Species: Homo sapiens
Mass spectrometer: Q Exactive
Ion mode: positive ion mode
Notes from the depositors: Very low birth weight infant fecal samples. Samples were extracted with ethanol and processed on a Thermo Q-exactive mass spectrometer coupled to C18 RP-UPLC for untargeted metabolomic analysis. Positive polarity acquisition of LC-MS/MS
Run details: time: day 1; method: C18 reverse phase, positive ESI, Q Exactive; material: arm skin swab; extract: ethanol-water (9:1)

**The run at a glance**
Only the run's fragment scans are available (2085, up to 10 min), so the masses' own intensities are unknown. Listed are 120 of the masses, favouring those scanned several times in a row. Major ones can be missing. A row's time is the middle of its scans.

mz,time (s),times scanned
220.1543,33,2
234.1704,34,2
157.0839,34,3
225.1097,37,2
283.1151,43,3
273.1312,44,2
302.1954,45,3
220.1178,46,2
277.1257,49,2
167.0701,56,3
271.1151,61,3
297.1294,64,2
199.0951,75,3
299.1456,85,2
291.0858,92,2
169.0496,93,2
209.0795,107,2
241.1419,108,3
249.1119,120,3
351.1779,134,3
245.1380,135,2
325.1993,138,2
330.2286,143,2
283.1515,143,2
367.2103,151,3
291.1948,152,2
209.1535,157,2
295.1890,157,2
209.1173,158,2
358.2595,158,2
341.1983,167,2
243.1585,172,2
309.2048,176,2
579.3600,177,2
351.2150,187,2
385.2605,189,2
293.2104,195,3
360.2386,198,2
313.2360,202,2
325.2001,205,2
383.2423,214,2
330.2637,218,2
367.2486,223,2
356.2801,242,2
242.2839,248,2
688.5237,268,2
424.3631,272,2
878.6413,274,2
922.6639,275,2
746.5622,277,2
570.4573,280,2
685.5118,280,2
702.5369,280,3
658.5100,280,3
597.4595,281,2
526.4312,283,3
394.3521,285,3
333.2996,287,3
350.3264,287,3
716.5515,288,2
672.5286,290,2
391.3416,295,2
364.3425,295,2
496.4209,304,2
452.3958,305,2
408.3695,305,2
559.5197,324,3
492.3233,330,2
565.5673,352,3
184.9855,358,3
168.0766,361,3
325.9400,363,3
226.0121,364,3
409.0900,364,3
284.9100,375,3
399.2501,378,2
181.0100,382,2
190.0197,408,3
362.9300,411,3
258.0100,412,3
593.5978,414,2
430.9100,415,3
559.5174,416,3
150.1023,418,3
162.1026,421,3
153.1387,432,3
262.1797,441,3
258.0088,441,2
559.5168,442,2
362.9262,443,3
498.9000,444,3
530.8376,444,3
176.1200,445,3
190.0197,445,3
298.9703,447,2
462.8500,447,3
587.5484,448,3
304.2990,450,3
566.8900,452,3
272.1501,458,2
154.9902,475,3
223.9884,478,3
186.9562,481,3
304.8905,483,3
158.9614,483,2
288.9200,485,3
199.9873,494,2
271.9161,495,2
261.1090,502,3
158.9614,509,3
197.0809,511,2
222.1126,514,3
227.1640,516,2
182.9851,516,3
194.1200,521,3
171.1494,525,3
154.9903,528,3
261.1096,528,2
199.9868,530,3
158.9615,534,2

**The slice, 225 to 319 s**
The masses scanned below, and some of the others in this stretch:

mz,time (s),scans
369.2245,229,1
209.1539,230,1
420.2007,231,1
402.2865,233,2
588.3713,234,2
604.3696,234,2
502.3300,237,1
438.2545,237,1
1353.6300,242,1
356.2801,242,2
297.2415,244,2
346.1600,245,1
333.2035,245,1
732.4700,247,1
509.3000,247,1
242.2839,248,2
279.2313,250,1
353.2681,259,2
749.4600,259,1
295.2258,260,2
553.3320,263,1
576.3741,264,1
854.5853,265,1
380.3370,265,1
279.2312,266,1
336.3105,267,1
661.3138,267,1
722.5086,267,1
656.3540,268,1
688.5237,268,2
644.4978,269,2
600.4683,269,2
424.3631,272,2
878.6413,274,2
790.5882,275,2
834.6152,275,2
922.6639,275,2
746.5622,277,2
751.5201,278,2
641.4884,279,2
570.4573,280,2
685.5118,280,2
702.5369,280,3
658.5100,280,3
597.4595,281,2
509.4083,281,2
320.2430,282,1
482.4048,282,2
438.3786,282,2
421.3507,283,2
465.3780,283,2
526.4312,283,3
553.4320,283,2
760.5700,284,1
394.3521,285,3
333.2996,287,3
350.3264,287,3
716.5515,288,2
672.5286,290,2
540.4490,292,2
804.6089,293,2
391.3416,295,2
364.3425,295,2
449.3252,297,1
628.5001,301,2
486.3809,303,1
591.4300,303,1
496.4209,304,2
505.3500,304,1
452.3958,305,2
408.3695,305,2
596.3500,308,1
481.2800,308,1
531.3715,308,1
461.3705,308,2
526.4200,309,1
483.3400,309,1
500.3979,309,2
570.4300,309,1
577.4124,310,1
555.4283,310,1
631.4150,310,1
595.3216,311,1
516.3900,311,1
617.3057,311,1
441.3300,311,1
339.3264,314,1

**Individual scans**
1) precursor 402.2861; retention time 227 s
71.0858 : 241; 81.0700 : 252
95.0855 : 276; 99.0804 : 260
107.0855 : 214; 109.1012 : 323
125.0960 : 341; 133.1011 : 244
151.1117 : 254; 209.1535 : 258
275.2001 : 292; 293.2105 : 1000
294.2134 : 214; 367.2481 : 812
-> Ion C21H40NO6+, likely [M+NH4]+ of C21H36O6; structure open. (p = 0.97).
Peak assignments:
  367.2481 C21H35O5+ (loss of H2O + NH3)
  293.2105 C18H29O3+
  275.2001 C18H27O2+
  209.1535 C13H21O2+ (loss of C8H19NO4)
  151.1117 C10H15O+
  133.1011 C10H13+
  109.1012 C8H13+
  107.0855 C8H11+
  99.0804 C6H11O+
  95.0855 C7H11+
  81.0700 C6H9+
  71.0858 C5H11+

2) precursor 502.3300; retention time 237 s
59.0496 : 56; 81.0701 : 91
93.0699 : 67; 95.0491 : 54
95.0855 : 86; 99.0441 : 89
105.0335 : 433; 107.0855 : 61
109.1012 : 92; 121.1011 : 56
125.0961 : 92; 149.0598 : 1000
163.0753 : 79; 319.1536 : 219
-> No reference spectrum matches. Candidate ion formulas, none certain: C26H49NO6P+, score 0.33. Low-mass fragments fit 109.1012 C8H13+, 107.0855 C8H11+, 95.0855 C7H11+, 93.0699 C7H9+, 81.0701 C6H9+, 59.0496 C3H7O+.

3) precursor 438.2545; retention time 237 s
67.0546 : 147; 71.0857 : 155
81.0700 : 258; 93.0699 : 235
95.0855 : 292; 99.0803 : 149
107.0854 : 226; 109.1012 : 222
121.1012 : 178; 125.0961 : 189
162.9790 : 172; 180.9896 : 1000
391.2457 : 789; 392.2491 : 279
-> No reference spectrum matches. Formula: undetermined. Low-mass fragments fit 109.1012 C8H13+, 107.0854 C8H11+, 95.0855 C7H11+, 93.0699 C7H9+, 81.0700 C6H9+, 71.0857 C5H11+, 67.0546 C5H7+.

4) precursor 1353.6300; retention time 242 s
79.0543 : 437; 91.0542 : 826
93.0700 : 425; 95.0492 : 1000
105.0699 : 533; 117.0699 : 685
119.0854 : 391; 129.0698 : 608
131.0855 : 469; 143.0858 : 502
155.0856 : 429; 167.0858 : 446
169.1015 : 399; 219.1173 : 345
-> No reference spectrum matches. Formula: undetermined. Low-mass fragments fit 169.1015 C13H13+, 155.0856 C12H11+, 143.0858 C11H11+, 131.0855 C10H11+, 129.0698 C10H9+, 119.0854 C9H11+, 117.0699 C9H9+, 105.0699 C8H9+, 93.0700 C7H9+, 91.0542 C7H7+, 79.0543 C6H7+. Commonly read as 91.0542 (benzyl or tropylium), though other structures fit.

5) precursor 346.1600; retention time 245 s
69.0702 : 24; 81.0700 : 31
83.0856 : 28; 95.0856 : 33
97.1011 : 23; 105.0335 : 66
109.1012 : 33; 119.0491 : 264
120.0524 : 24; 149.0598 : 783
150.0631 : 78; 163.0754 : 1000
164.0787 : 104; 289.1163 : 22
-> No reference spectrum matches. Candidate ion formulas, none certain: C14H24N3O7+, score 0.12.

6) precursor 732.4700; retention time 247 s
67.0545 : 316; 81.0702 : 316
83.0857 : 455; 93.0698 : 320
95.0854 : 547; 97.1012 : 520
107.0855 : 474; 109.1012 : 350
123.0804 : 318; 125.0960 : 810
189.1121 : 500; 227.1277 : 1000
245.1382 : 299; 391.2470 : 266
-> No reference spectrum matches. Candidate ion formulas, none certain: C41H66NO10+, score 0.14. Low-mass fragments fit 109.1012 C8H13+, 107.0855 C8H11+, 97.1012 C7H13+, 95.0854 C7H11+, 93.0698 C7H9+, 83.0857 C6H11+, 81.0702 C6H9+, 67.0545 C5H7+.

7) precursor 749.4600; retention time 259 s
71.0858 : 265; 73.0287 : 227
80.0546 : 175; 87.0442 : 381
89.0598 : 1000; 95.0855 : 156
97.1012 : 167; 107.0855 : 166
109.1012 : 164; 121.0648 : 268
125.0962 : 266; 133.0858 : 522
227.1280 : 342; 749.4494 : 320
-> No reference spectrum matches. Candidate ion formulas, none certain: C38H70O12P+, score 0.12. Low-mass fragments fit 109.1012 C8H13+, 107.0855 C8H11+, 97.1012 C7H13+, 95.0855 C7H11+, 89.0598 C4H9O2+, 87.0442 C4H7O2+, 73.0287 C3H5O2+, 71.0858 C5H11+. Commonly read as 89.0598 (polyethylene glycol unit), though other structures fit.

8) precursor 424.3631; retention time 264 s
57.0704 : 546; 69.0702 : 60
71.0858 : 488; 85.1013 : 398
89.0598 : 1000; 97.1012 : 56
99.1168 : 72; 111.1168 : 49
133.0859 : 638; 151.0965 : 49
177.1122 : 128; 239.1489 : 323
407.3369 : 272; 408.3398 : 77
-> [M+NH4]+ of C22H46O6; a weak lead is Laureth-5, CCCCCCCCCCCCOCCOCCOCCOCCOCCO or something close to it. (p = 0.69).
Peak assignments:
  407.3369 C22H47O6+ (loss of NH3)
  239.1489 C10H23O6+ (loss of C12H27N)
  151.0965 C6H15O4+
  111.1168 C8H15+
  99.1168 C7H15+
  97.1012 C7H13+
  85.1013 C6H13+
  71.0858 C5H11+
  69.0702 C5H9+
  57.0704 C4H9+

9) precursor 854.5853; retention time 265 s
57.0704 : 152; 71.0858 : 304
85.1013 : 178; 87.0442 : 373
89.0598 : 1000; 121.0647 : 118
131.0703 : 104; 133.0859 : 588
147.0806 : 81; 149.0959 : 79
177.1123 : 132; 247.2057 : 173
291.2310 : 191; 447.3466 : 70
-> [M+NH4]+ of C43H80O15; a weak lead is CCCCCCCCCc1ccc(OCCOCCOCCOCCOCCOCCOCCOCCOCCOCCOCCOCCOCCOCCO)cc1 or something close to it. (p = 0.52). Likely class: Phenol ethers.
Peak assignments:
  447.3466 C28H47O4+
  291.2310 C19H31O2+
  247.2057 C17H27O+
  177.1123 C8H17O4+
  149.0959 C10H13O+
  147.0806 C10H11O+
  133.0859 C6H13O3+
  131.0703 C6H11O3+
  121.0647 C8H9O+
  89.0598 C4H9O2+
  87.0442 C4H7O2+
  85.1013 C6H13+
  71.0858 C5H11+
  57.0704 C4H9+
Ranked candidates for C43H80O15 [M+NH4]+:
  CCCCCCCCCc1ccc(OCCOCCOCCOCCOCCOCCOCCOCCOCCOCCOCCOCCOCCOCCO)cc1: 0.33
  CCC(C)CCC(CC)c1ccc(OCCOCCOCCOCCOCCOCCOCCOCCOCCOCCOCCOCCOCCOCCO)cc1: 0.06
  CCCCCCC(C)(C)c1ccc(OCCOCCOCCOCCOCCOCCOCCOCCOCCOCCOCCOCCOCCOCCO)cc1: 0.04
  not listed: 0.57

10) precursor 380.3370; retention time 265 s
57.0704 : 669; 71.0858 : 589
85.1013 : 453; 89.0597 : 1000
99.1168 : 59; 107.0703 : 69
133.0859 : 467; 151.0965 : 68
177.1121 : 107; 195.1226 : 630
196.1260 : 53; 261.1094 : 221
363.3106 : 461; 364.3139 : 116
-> Likely 3,6,9,12-Tetraoxatetracosan-1-ol, CCCCCCCCCCCCOCCOCCOCCOCCO or a close isomer (C20H42O5, [M+NH4]+). (p = 0.78). Likely class: Organooxygen compounds.
Peak assignments:
  363.3106 C20H43O5+ (loss of NH3)
  195.1226 C8H19O5+ (loss of C12H27N)
  151.0965 C6H15O4+
  107.0703 C4H11O3+
  99.1168 C7H15+
  85.1013 C6H13+
  71.0858 C5H11+
  57.0704 C4H9+

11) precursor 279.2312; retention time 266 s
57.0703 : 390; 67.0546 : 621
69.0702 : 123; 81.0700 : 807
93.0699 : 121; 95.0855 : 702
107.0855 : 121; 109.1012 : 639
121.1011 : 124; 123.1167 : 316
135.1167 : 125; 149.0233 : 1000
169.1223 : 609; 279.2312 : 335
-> Ion formula C18H31O2+; adduct and structure open. (p = 1.00).
Peak assignments:
  279.2312 C18H31O2+ precursor
  169.1223 C10H17O2+ (loss of C8H14)
  135.1167 C10H15+ (loss of C8H16O2)
  123.1167 C9H15+ (loss of C9H16O2)
  109.1012 C8H13+ (loss of C10H18O2)
  107.0855 C8H11+ (loss of C10H20O2)
  95.0855 C7H11+ (loss of C11H20O2)
  93.0699 C7H9+ (loss of C11H22O2)
  81.0700 C6H9+ (loss of C12H22O2)
  69.0702 C5H9+
  67.0546 C5H7+
  57.0703 C4H9+

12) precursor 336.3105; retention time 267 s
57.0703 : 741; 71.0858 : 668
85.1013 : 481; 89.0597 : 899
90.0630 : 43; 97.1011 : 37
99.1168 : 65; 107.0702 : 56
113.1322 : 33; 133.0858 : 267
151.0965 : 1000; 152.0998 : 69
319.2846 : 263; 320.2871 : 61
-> Likely Triethylene Glycol Monododecyl Ether, CCCCCCCCCCCCOCCOCCOCCO or a close isomer (C18H38O4, [M+NH4]+). (p = 0.79).
Peak assignments:
  319.2846 C18H39O4+ (loss of NH3)
  151.0965 C6H15O4+ (loss of C12H27N)
  107.0702 C4H11O3+
  99.1168 C7H15+
  85.1013 C6H13+
  71.0858 C5H11+
  57.0703 C4H9+

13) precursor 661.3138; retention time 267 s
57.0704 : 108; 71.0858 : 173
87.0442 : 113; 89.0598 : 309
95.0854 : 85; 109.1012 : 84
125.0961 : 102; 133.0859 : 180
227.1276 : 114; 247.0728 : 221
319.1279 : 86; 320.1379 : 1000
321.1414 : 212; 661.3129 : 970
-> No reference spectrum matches. Formula: undetermined. Low-mass fragments fit 109.1012 C8H13+, 95.0854 C7H11+, 89.0598 C4H9O2+, 87.0442 C4H7O2+, 71.0858 C5H11+, 57.0704 C4H9+. Commonly read as 89.0598 (polyethylene glycol unit), though other structures fit.

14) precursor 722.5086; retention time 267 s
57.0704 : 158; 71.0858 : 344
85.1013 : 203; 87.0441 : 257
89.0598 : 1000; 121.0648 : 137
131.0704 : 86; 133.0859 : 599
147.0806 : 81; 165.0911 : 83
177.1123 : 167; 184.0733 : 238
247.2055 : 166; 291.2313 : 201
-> [M+NH4]+ of C37H68O12; a weak lead is CCCCCCCCCc1ccc(OCCOCCOCCOCCOCCOCCOCCOCCOCCOCCOCCO)cc1 or something close to it. (p = 0.52).
Peak assignments:
  291.2313 C19H31O2+
  247.2055 C17H27O+
  177.1123 C8H17O4+
  165.0911 C10H13O2+
  147.0806 C10H11O+
  133.0859 C6H13O3+
  131.0704 C6H11O3+
  121.0648 C8H9O+
  89.0598 C4H9O2+
  87.0441 C4H7O2+
  85.1013 C6H13+
  71.0858 C5H11+
  57.0704 C4H9+
Ranked candidates for C37H68O12 [M+NH4]+:
  CCCCCCCCCc1ccc(OCCOCCOCCOCCOCCOCCOCCOCCOCCOCCOCCO)cc1: 0.37
  CCCCCCC(C)(C)c1ccc(OCCOCCOCCOCCOCCOCCOCCOCCOCCOCCOCCO)cc1: 0.11
  CCC(C)CCC(CC)c1ccc(OCCOCCOCCOCCOCCOCCOCCOCCOCCOCCOCCO)cc1: 0.06
  not listed: 0.46

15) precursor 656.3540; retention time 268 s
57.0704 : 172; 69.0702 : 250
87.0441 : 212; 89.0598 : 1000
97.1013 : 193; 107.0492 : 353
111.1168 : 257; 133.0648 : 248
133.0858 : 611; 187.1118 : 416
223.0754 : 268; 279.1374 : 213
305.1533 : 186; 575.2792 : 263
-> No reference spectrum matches. Candidate ion formulas, none certain: C33H55NO10P+, score 0.17. Low-mass fragments fit 111.1168 C8H15+, 97.1013 C7H13+, 89.0598 C4H9O2+, 87.0441 C4H7O2+, 69.0702 C5H9+, 57.0704 C4H9+. Commonly read as 89.0598 (polyethylene glycol unit), though other structures fit.

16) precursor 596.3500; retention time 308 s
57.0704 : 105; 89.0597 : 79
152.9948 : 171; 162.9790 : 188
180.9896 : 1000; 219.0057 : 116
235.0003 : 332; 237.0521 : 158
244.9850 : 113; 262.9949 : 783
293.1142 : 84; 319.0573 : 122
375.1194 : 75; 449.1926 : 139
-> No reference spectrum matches. Formula: undetermined. Low-mass fragments fit 89.0597 C4H9O2+, 57.0704 C4H9+.

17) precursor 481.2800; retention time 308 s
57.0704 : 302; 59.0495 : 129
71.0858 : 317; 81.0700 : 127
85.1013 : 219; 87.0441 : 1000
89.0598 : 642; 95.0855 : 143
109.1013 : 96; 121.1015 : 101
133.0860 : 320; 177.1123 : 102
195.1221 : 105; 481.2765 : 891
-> Tentative composition C24H42NaO8+. This ion alone may not settle the call. (p = 0.53).
Peak assignments:
  481.2765 C24H42NaO8+ precursor
  195.1221 C8H19O5+
  177.1123 C8H17O4+
  133.0860 C6H13O3+
  109.1013 C8H13+
  95.0855 C7H11+
  89.0598 C4H9O2+
  87.0441 C4H7O2+
  85.1013 C6H13+
  81.0700 C6H9+
  71.0858 C5H11+
  59.0495 C3H7O+
  57.0704 C4H9+

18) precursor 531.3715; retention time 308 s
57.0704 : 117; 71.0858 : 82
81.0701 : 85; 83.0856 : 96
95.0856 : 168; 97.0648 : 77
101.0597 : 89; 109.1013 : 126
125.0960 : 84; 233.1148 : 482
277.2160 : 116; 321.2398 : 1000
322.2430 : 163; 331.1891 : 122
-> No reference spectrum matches. Formula: undetermined. Low-mass fragments fit 109.1013 C8H13+, 95.0856 C7H11+, 83.0856 C6H11+, 81.0701 C6H9+, 71.0858 C5H11+, 57.0704 C4H9+.

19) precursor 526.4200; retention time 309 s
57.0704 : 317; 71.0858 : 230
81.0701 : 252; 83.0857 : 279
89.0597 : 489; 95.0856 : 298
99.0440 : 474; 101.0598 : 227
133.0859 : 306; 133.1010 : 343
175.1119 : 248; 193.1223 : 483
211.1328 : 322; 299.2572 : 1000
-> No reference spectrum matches. Formula: undetermined. Low-mass fragments fit 133.1010 C10H13+, 95.0856 C7H11+, 89.0597 C4H9O2+, 83.0857 C6H11+, 81.0701 C6H9+, 71.0858 C5H11+, 57.0704 C4H9+. Commonly read as 89.0597 (polyethylene glycol unit), though other structures fit.

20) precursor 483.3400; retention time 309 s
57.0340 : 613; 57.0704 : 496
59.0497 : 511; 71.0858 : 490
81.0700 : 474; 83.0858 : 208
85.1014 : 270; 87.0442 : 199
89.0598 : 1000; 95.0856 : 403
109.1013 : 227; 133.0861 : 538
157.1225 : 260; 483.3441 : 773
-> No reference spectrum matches. Candidate ion formulas, none certain: C26H47N2O6+, score 0.08. Low-mass fragments fit 109.1013 C8H13+, 95.0856 C7H11+, 89.0598 C4H9O2+, 87.0442 C4H7O2+, 85.1014 C6H13+, 83.0858 C6H11+, 81.0700 C6H9+, 71.0858 C5H11+, 59.0497 C3H7O+, 57.0704 C4H9+, 57.0340 C3H5O+. Commonly read as 89.0598 (polyethylene glycol unit), though other structures fit.

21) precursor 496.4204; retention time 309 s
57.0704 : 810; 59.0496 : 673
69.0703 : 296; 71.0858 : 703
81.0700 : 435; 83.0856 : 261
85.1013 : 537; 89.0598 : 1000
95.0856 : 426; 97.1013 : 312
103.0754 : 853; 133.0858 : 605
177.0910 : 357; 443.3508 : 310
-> Tentative composition C26H58NO7+. (p = 0.52).
Peak assignments:
  177.0910 C11H13O2+
  103.0754 C5H11O2+
  97.1013 C7H13+
  95.0856 C7H11+
  85.1013 C6H13+
  83.0856 C6H11+
  81.0700 C6H9+
  71.0858 C5H11+
  69.0703 C5H9+
  59.0496 C3H7O+
  57.0704 C4H9+
Ranked candidates for C26H54O7 [M+NH4]+:
  CCCCCCCCCCCCCOCCOCCOCCOCCOCCOCCOC: 0.22
  3,6,9,12,15,18-Hexaoxadotriacontan-1-ol, CCCCCCCCCCCCCCOCCOCCOCCOCCOCCOCCO: 0.04
  not listed: 0.74

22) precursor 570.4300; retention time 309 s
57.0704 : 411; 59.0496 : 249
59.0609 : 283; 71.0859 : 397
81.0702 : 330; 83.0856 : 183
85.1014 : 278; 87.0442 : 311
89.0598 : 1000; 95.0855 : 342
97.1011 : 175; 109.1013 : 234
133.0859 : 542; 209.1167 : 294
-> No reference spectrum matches. Formula: undetermined. Low-mass fragments fit 109.1013 C8H13+, 97.1011 C7H13+, 95.0855 C7H11+, 89.0598 C4H9O2+, 87.0442 C4H7O2+, 85.1014 C6H13+, 83.0856 C6H11+, 81.0702 C6H9+, 71.0859 C5H11+, 59.0609 C2H7N2+, 59.0496 C3H7O+, 57.0704 C4H9+. Commonly read as 89.0598 (polyethylene glycol unit), though other structures fit.

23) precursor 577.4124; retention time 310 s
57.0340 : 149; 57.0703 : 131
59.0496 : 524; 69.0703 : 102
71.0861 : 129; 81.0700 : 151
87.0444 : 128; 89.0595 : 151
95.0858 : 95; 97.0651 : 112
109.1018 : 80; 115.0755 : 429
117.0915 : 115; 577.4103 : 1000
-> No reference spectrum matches. Candidate ion formulas, none certain: C34H57O7+, score 0.32. Low-mass fragments fit 117.0915 C6H13O2+, 109.1018 C8H13+, 97.0651 C6H9O+, 95.0858 C7H11+, 89.0595 C4H9O2+, 87.0444 C4H7O2+, 81.0700 C6H9+, 71.0861 C5H11+, 69.0703 C5H9+, 59.0496 C3H7O+, 57.0703 C4H9+, 57.0340 C3H5O+. Commonly read as 89.0595 (polyethylene glycol unit), though other structures fit.

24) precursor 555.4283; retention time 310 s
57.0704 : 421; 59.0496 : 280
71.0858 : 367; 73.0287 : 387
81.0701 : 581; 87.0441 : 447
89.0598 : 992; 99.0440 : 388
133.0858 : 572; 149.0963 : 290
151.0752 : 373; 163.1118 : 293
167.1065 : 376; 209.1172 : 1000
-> Tentative composition C28H60NO9+. The selected precursor is its M+1 isotope peak. (p = 0.62)

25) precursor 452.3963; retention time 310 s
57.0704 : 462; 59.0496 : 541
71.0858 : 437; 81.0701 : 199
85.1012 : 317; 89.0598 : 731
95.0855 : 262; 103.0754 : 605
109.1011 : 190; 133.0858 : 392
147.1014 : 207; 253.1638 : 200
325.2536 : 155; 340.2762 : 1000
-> Tentative composition C24H54NO6+. (p = 0.64).
Peak assignments:
  253.1638 C11H25O6+ (loss of C13H29N)
  147.1014 C7H15O3+
  109.1011 C8H13+
  103.0754 C5H11O2+
  95.0855 C7H11+
  85.1012 C6H13+
  81.0701 C6H9+
  71.0858 C5H11+
  59.0496 C3H7O+
  57.0704 C4H9+
Ranked candidates for C24H50O6 [M+NH4]+:
  CCCCCCCCCCCCCOCCOCCOCCOCCOCCOC: 0.26
  CCCCCCCCCCCCCCOCCOCCOCCOCCOCCO: 0.05
  not listed: 0.69

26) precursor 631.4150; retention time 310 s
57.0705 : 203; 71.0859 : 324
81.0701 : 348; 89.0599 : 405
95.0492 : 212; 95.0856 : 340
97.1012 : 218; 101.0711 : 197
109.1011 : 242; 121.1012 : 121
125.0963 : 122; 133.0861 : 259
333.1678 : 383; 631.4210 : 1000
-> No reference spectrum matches. Formula: undetermined. Low-mass fragments fit 109.1011 C8H13+, 101.0711 C4H9N2O+, 97.1012 C7H13+, 95.0856 C7H11+, 89.0599 C4H9O2+, 81.0701 C6H9+, 71.0859 C5H11+, 57.0705 C4H9+. Commonly read as 89.0599 (polyethylene glycol unit), though other structures fit.

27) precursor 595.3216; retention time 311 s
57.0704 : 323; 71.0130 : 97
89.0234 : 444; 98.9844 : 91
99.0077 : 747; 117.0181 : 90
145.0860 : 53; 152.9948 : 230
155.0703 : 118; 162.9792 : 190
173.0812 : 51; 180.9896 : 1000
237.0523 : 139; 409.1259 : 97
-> Tentative composition C28H52O11P+. (p = 0.65).
Peak assignments:
  409.1259 C16H26O10P+ (loss of C12H26O)
  237.0523 C8H14O6P+
  180.9896 C4H6O6P+
  173.0812 C8H13O4+
  162.9792 C4H4O5P+
  155.0703 C8H11O3+
  152.9948 C3H6O5P+
  145.0860 C7H13O3+
  117.0181 C4H5O4+
  99.0077 C4H3O3+
  98.9844 H4O4P+
  89.0234 C3H5O3+
  71.0130 C3H3O2+
  57.0704 C4H9+

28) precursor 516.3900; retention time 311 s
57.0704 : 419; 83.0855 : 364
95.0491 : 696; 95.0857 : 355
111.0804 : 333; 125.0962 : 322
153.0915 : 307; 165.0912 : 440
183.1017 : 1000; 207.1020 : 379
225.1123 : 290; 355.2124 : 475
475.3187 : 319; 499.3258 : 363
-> Ion C28H54NO7+, likely [M+NH4]+ of C28H50O7; structure open. (p = 0.78).
Peak assignments:
  225.1123 C12H17O4+
  207.1020 C12H15O3+
  183.1017 C10H15O3+
  165.0912 C10H13O2+
  153.0915 C9H13O2+
  111.0804 C7H11O+
  95.0857 C7H11+
  95.0491 C6H7O+
  83.0855 C6H11+
  57.0704 C4H9+

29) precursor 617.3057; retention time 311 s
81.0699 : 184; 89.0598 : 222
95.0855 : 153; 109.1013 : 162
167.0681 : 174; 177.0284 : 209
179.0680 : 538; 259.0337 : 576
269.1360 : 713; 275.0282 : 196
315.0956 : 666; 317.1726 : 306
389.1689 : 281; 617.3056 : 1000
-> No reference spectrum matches. Formula: undetermined. Low-mass fragments fit 109.1013 C8H13+, 95.0855 C7H11+, 89.0598 C4H9O2+, 81.0699 C6H9+. Commonly read as 89.0598 (polyethylene glycol unit), though other structures fit.

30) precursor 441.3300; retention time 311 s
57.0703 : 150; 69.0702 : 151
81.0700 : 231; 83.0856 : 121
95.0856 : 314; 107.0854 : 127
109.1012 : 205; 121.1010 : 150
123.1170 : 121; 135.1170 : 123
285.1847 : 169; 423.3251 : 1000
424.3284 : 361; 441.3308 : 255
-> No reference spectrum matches. Formula: undetermined. Low-mass fragments fit 135.1170 C10H15+, 123.1170 C9H15+, 109.1012 C8H13+, 107.0854 C8H11+, 95.0856 C7H11+, 83.0856 C6H11+, 81.0700 C6H9+, 69.0702 C5H9+, 57.0703 C4H9+.

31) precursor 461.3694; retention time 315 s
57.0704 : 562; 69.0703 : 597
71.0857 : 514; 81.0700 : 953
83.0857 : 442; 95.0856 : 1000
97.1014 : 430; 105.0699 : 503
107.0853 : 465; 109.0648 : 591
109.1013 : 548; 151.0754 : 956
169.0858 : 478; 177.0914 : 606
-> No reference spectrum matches. Candidate ion formulas, none certain: C23H49N4O5+, score 0.11. Low-mass fragments fit 109.1013 C8H13+, 107.0853 C8H11+, 105.0699 C8H9+, 97.1014 C7H13+, 95.0856 C7H11+, 83.0857 C6H11+, 81.0700 C6H9+, 71.0857 C5H11+, 69.0703 C5H9+, 57.0704 C4H9+.

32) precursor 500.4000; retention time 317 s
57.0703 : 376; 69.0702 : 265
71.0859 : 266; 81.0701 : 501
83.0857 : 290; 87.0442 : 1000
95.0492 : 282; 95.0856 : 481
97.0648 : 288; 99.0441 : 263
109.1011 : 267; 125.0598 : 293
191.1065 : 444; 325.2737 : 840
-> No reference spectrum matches. Formula: undetermined. Low-mass fragments fit 109.1011 C8H13+, 95.0856 C7H11+, 87.0442 C4H7O2+, 83.0857 C6H11+, 81.0701 C6H9+, 71.0859 C5H11+, 69.0702 C5H9+, 57.0703 C4H9+.

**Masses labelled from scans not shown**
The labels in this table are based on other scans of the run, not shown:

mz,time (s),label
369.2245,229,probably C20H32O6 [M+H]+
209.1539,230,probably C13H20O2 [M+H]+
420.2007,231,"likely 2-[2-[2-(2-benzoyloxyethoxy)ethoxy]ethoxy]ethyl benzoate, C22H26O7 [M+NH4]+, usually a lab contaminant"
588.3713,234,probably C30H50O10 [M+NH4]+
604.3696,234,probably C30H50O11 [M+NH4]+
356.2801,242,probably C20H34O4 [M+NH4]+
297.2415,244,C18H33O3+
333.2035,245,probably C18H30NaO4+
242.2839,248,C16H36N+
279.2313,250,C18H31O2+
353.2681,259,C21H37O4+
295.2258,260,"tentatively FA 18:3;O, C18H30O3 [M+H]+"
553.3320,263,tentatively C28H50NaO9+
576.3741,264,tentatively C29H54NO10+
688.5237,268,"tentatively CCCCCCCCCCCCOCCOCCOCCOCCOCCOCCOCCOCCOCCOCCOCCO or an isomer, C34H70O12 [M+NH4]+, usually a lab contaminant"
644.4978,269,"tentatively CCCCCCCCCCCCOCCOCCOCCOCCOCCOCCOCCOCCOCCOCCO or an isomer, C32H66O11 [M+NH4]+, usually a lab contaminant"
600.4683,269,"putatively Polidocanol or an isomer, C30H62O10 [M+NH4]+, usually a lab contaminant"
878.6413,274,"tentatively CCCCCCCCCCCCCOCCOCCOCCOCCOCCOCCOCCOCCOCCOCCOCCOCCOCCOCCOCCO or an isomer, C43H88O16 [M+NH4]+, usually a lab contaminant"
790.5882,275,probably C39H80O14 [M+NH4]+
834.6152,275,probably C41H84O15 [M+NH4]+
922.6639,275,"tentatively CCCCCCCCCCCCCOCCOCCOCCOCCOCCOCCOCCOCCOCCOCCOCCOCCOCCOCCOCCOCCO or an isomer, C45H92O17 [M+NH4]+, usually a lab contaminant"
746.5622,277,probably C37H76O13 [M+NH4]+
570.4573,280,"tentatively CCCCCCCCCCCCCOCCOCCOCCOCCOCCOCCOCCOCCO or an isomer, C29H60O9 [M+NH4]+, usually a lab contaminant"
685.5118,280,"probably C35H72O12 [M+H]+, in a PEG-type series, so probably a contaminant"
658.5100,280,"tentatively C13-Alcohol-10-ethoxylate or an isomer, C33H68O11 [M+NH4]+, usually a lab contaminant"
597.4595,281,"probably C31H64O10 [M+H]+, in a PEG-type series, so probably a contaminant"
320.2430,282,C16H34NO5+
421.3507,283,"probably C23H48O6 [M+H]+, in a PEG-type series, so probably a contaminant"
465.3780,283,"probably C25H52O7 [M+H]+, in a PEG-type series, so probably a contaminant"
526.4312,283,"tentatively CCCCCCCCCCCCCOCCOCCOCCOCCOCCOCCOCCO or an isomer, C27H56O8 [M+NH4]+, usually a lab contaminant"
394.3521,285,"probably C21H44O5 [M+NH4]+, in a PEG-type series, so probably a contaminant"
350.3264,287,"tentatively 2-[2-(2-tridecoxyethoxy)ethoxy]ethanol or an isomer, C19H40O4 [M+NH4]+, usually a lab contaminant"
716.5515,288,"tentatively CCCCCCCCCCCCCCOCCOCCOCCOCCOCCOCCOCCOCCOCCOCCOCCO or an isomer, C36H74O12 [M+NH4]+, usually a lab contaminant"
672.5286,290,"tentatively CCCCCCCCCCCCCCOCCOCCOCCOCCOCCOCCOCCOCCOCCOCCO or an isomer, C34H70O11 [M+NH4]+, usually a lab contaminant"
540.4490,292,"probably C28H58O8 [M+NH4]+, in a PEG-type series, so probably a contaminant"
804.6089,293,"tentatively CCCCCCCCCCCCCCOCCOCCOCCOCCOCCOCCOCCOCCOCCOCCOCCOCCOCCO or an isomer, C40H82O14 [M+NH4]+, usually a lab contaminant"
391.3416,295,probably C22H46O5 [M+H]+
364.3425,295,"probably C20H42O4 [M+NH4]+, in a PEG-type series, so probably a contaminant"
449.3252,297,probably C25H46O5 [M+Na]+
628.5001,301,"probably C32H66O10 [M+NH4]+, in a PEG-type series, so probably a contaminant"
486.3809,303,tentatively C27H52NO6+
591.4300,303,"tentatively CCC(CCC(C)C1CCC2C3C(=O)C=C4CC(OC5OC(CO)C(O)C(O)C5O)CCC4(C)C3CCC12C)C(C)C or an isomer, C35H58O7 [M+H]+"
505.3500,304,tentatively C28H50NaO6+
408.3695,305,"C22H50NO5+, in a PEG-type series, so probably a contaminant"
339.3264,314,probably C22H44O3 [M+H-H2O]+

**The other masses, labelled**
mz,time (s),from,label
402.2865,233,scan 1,probably C21H36O6 [M+NH4]+
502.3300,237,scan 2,not assigned
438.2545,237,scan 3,not assigned
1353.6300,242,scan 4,not assigned
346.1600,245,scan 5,not assigned
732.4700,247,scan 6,not assigned
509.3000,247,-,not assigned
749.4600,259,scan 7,not assigned
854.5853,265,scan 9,"tentatively CCCCCCCCCc1ccc(OCCOCCOCCOCCOCCOCCOCCOCCOCCOCCOCCOCCOCCOCCO)cc1 or an isomer, C43H80O15 [M+NH4]+, usually a lab contaminant"
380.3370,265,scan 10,"likely 3,6,9,12-Tetraoxatetracosan-1-ol or an isomer, C20H42O5 [M+NH4]+, usually a lab contaminant"
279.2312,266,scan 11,C18H31O2+
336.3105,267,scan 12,"likely Triethylene Glycol Monododecyl Ether or an isomer, C18H38O4 [M+NH4]+, usually a lab contaminant"
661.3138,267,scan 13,not assigned
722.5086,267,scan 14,"tentatively CCCCCCCCCc1ccc(OCCOCCOCCOCCOCCOCCOCCOCCOCCOCCOCCO)cc1 or an isomer, C37H68O12 [M+NH4]+, usually a lab contaminant"
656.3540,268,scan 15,not assigned
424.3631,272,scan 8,"tentatively Laureth-5 or an isomer, C22H46O6 [M+NH4]+, usually a lab contaminant"
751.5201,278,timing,probably [M+Na]+ of the molecule that gives 746.5622 (C37H76O13)
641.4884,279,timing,"probably [M+H]+ of the molecule that gives 658.5100 (tentatively C13-Alcohol-10-ethoxylate or an isomer), usually a lab contaminant"
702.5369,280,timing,"probably [M+NH4]+ of the molecule that gives 685.5118 (C35H72O12), in a PEG-type series, so probably a contaminant"
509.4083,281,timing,"probably [M+H]+ of the molecule that gives 526.4312 (tentatively CCCCCCCCCCCCCOCCOCCOCCOCCOCCOCCOCCO or an isomer), usually a lab contaminant"
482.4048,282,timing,"probably [M+NH4]+ of the molecule that gives 465.3780 (C25H52O7), in a PEG-type series, so probably a contaminant"
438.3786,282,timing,"probably [M+NH4]+ of the molecule that gives 421.3507 (C23H48O6), in a PEG-type series, so probably a contaminant"
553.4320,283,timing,"probably [M+H]+ of the molecule that gives 570.4573 (tentatively CCCCCCCCCCCCCOCCOCCOCCOCCOCCOCCOCCOCCO or an isomer), usually a lab contaminant"
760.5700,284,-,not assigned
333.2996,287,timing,"probably [M+H]+ of the molecule that gives 350.3264 (tentatively 2-[2-(2-tridecoxyethoxy)ethoxy]ethanol or an isomer), usually a lab contaminant"
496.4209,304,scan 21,"tentatively C26H58NO7+, in a PEG-type series, so probably a contaminant"
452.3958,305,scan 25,"tentatively C24H54NO6+, in a PEG-type series, so probably a contaminant"
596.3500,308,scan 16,not assigned
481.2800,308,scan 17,tentatively C24H42NaO8+
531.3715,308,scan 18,not assigned
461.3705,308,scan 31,not assigned
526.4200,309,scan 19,not assigned
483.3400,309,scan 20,not assigned
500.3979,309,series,"probably a PEG-type polymer or detergent, in a series 44.026 Da apart in neutral mass"
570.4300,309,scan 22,not assigned
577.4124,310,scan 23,not assigned
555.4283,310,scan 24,perhaps an isotope peak of C28H60NO9+
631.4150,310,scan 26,not assigned
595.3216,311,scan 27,tentatively C28H52O11P+
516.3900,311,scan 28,probably C28H50O7 [M+NH4]+
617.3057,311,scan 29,not assigned
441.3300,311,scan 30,not assigned

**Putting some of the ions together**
- At 277 s, 2 masses probably come from one molecule, C37H76O13: 746.5622 [M+NH4]+ and 751.5201 [M+Na]+.
- At 280 s, 2 masses probably come from one molecule, tentatively CCCCCCCCCCCCCOCCOCCOCCOCCOCCOCCOCCOCCO or an isomer (C29H60O9), usually a lab contaminant: 570.4573 [M+NH4]+ and 553.4320 [M+H]+.
- At 280 s, 2 masses probably come from one molecule, C35H72O12, in a PEG-type series, so probably a contaminant: 685.5118 [M+H]+ and 702.5369 [M+NH4]+.
- At 280 s, 2 masses probably come from one molecule, tentatively C13-Alcohol-10-ethoxylate or an isomer (C33H68O11), usually a lab contaminant: 658.5100 [M+NH4]+ and 641.4884 [M+H]+.
- At 283 s, 2 masses probably come from one molecule, C23H48O6, in a PEG-type series, so probably a contaminant: 421.3507 [M+H]+ and 438.3786 [M+NH4]+.
- At 283 s, 2 masses probably come from one molecule, C25H52O7, in a PEG-type series, so probably a contaminant: 465.3780 [M+H]+ and 482.4048 [M+NH4]+.
- At 283 s, 2 masses probably come from one molecule, tentatively CCCCCCCCCCCCCOCCOCCOCCOCCOCCOCCOCCO or an isomer (C27H56O8), usually a lab contaminant: 526.4312 [M+NH4]+ and 509.4083 [M+H]+.
- At 287 s, 2 masses probably come from one molecule, tentatively 2-[2-(2-tridecoxyethoxy)ethoxy]ethanol or an isomer (C19H40O4), usually a lab contaminant: 350.3264 [M+NH4]+ and 333.2996 [M+H]+.